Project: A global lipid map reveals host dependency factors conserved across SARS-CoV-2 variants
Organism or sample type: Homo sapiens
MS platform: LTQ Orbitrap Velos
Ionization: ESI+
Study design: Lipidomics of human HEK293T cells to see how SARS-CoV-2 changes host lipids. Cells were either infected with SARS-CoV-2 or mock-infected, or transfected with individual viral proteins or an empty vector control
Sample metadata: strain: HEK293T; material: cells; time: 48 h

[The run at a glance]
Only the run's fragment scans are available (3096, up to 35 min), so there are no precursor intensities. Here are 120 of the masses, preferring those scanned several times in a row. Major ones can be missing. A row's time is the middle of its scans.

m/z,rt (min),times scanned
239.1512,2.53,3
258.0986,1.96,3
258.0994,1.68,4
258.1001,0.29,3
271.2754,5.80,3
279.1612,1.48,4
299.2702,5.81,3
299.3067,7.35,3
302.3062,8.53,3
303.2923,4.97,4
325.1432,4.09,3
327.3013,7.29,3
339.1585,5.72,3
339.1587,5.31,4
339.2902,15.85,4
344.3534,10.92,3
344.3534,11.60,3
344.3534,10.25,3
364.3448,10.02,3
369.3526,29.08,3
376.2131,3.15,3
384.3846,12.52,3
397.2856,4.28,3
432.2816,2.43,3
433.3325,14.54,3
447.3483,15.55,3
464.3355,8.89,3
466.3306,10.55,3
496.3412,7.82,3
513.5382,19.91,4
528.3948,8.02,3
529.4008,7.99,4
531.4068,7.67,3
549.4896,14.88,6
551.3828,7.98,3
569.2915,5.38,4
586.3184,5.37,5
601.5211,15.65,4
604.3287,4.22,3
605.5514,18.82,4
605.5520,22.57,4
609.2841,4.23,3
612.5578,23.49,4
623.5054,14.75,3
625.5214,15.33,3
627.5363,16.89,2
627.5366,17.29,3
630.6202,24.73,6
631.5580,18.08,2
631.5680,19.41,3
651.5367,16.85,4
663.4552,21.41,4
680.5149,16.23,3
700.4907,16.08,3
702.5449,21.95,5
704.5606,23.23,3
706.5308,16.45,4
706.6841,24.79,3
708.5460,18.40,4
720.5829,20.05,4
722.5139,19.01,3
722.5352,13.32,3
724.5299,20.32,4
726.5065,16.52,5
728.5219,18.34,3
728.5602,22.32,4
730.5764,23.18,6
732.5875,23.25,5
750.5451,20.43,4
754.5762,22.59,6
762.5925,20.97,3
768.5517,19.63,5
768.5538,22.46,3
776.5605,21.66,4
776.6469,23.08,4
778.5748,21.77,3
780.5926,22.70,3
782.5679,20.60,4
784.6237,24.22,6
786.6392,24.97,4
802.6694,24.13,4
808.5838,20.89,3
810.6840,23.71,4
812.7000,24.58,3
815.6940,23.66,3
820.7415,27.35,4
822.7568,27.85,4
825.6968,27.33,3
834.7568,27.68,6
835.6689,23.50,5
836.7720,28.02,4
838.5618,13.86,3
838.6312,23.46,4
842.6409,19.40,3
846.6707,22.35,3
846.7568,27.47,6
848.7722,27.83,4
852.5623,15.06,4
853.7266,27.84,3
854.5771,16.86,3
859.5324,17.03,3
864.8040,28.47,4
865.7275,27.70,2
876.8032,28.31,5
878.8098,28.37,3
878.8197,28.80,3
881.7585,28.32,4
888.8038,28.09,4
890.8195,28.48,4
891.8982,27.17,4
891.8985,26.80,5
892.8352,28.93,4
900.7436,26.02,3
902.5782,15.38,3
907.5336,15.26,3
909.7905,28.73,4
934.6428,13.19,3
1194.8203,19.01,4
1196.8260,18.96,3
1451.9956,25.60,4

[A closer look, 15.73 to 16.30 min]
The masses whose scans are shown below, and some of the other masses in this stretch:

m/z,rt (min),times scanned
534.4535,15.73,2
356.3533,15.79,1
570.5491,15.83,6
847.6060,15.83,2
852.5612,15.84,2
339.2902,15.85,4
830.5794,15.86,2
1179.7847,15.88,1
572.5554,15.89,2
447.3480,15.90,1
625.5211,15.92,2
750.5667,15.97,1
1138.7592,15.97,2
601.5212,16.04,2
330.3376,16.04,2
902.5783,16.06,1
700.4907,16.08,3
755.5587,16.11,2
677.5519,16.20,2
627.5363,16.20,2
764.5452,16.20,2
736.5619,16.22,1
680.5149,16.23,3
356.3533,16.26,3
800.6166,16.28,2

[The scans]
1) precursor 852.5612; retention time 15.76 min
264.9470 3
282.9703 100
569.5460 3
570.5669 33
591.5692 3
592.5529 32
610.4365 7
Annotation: Tentatively the lipid PI 34:2 (C43H79O13P, [M+NH4]+). A better scan would help confirm this.

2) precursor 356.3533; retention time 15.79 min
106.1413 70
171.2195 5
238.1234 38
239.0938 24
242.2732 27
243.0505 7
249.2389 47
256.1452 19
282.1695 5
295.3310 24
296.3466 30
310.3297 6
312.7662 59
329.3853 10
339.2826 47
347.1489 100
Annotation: Composition C22H46NO2+; not identified further. Some main peaks are unassigned, so the spectrum may be mixed.

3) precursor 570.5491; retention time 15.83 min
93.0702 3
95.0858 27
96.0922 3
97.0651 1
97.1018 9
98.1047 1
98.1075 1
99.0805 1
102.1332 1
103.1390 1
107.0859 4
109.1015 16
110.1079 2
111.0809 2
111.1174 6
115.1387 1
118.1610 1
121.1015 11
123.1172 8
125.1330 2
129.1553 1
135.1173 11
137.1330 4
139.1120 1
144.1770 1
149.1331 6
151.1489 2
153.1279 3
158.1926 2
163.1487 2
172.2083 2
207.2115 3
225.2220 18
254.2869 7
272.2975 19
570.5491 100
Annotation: Fragments with one fitting formula: 163.1487 C12H19+, 153.1279 C10H17O+, 151.1489 C11H19+, 149.1331 C11H17+, 137.1330 C10H17+, 135.1173 C10H15+, 125.1330 C9H17+, 123.1172 C9H15+, 121.1015 C9H13+, 111.1174 C8H15+, 111.0809 C7H11O+, 109.1015 C8H13+, 107.0859 C8H11+, 97.1018 C7H13+, 95.0858 C7H11+, 93.0702 C7H9+.

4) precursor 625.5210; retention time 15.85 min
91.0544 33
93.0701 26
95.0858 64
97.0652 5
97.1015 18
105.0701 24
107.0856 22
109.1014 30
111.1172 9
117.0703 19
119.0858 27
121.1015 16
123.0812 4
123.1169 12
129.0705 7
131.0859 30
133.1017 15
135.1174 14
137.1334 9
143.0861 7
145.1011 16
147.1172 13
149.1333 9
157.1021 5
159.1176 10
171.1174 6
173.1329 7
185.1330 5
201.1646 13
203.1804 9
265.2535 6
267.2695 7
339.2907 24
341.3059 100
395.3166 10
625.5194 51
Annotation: Tentative composition C41H69O4+.
Assigned peaks: 91.0544 C7H7+ | 93.0701 C7H9+ | 95.0858 C7H11+ | 97.0652 C6H9O+ | 97.1015 C7H13+ | 105.0701 C8H9+ | 107.0856 C8H11+ | 109.1014 C8H13+ | 111.1172 C8H15+ | 117.0703 C9H9+ | 119.0858 C9H11+ | 121.1015 C9H13+ | 123.0812 C8H11O+ | 123.1169 C9H15+ | 129.0705 C10H9+ | 131.0859 C10H11+ | 133.1017 C10H13+ | 135.1174 C10H15+ | 137.1334 C10H17+ | 143.0861 C11H11+ | 145.1011 C11H13+ | 147.1172 C11H15+ | 149.1333 C11H17+ | 157.1021 C12H13+ | 159.1176 C12H15+ | 171.1174 C13H15+ | 173.1329 C13H17+ | 185.1330 C14H17+ | 201.1646 C15H21+ | 203.1804 C15H23+ | 265.2535 C18H33O+ | 267.2695 C18H35O+ | 339.2907 C21H39O3+ | 341.3059 C21H41O3+ | 395.3166 C24H43O4+ | 625.5194 precursor

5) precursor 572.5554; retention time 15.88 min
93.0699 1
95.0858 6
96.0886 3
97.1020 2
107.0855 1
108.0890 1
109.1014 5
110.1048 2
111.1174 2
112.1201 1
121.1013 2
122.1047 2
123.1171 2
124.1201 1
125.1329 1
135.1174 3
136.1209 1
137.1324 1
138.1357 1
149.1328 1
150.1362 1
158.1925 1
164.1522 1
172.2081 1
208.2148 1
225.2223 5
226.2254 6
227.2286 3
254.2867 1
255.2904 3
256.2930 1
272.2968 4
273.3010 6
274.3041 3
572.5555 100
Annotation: Fragments with one fitting formula: 149.1328 C11H17+, 137.1324 C10H17+, 135.1174 C10H15+, 125.1329 C9H17+, 123.1171 C9H15+, 121.1013 C9H13+, 111.1174 C8H15+, 109.1014 C8H13+, 107.0855 C8H11+, 97.1020 C7H13+, 95.0858 C7H11+, 93.0699 C7H9+.

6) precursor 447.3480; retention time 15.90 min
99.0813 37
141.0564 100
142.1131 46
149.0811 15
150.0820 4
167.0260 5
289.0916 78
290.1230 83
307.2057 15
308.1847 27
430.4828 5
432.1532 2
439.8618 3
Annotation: Tentative composition C28H47O4+. Some main peaks are unassigned, so the spectrum may be mixed.

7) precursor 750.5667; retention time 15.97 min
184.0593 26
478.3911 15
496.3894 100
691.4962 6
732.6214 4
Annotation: Tentative composition C40H81NO9P+. A better scan would help confirm this.

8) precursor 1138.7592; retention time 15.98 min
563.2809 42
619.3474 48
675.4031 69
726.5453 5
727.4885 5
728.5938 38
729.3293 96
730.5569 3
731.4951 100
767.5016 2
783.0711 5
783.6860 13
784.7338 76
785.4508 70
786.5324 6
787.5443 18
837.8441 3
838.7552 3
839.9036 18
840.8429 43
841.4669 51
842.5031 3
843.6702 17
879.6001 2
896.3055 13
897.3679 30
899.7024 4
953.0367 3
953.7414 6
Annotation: Tentative composition C54H100N13O13+.
Assigned peaks: 729.3293 C27H45N12O12+ | 783.6860 C47H87N6O3+ | 785.4508 C29H61N12O13+ | 841.4669 C38H65N8O13+

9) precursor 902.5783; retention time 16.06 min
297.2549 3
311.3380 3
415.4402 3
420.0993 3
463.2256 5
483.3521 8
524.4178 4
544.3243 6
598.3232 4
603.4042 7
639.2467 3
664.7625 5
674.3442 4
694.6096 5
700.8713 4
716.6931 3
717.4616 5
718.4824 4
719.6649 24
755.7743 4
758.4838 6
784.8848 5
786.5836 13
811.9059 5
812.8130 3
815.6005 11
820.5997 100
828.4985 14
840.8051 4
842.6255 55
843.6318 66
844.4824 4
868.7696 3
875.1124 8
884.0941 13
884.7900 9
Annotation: Tentative composition C47H85NO13P+. A better scan would help confirm this. Some main peaks are unassigned, so the spectrum may be mixed.

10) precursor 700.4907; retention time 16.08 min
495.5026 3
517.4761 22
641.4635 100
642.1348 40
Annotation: Composition C36H72NNaO8P+; not identified further. A better scan would help confirm this. Some main peaks are unassigned, so the spectrum may be mixed.

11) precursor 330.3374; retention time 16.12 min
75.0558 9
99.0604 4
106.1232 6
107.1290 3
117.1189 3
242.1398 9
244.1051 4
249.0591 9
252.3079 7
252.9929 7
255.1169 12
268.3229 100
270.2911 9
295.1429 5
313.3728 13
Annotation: Tentative composition C20H44NO2+.

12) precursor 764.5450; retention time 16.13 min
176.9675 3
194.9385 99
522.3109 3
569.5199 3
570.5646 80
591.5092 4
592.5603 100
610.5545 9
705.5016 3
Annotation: Tentative composition C40H79NO10P+. A better scan would help confirm this.

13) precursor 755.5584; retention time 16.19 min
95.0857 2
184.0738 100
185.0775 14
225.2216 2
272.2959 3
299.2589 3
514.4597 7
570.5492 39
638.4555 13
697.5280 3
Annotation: Tentative formulas, best first: C45H75N2O7+ 0.17.

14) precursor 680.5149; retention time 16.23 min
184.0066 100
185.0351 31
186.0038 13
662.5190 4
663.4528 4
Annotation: Tentative composition C36H73NO8P+. What was isolated is the M+2 isotope of that ion.

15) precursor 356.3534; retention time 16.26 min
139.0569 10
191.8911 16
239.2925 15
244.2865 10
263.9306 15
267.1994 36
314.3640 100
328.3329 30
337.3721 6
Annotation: Composition C22H46NO2+; not identified further.

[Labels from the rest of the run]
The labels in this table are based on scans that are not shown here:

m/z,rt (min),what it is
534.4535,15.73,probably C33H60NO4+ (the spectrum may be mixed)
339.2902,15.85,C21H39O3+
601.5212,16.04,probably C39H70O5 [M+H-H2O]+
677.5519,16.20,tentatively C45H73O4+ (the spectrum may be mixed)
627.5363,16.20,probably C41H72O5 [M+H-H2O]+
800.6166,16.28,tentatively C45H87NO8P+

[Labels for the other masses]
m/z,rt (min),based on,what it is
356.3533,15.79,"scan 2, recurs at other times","probably C22H46NO2+ (the spectrum may be mixed) (perhaps background, or a peak's tail)"
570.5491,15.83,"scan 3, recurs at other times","unlabelled (perhaps background, or a peak's tail)"
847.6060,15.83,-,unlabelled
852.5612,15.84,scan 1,"tentatively PI 34:2, C43H79O13P [M+NH4]+"
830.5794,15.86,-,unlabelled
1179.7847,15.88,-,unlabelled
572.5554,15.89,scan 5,unlabelled
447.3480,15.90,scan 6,tentatively C28H47O4+ (the spectrum may be mixed)
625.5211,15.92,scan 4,tentatively C41H69O4+
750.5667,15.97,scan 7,tentatively C40H81NO9P+
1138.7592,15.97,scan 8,tentatively C54H100N13O13+
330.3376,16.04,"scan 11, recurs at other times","tentatively C20H44NO2+ (perhaps background, or a peak's tail)"
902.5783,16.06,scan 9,tentatively C47H85NO13P+ (the spectrum may be mixed)
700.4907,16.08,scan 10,probably C36H72NNaO8P+ (the spectrum may be mixed)
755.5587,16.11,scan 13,unlabelled
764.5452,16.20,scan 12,tentatively C40H79NO10P+
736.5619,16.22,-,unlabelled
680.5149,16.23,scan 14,perhaps an isotope peak of C36H73NO8P+
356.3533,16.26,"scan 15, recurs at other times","probably C22H46NO2+ (perhaps background, or a peak's tail)"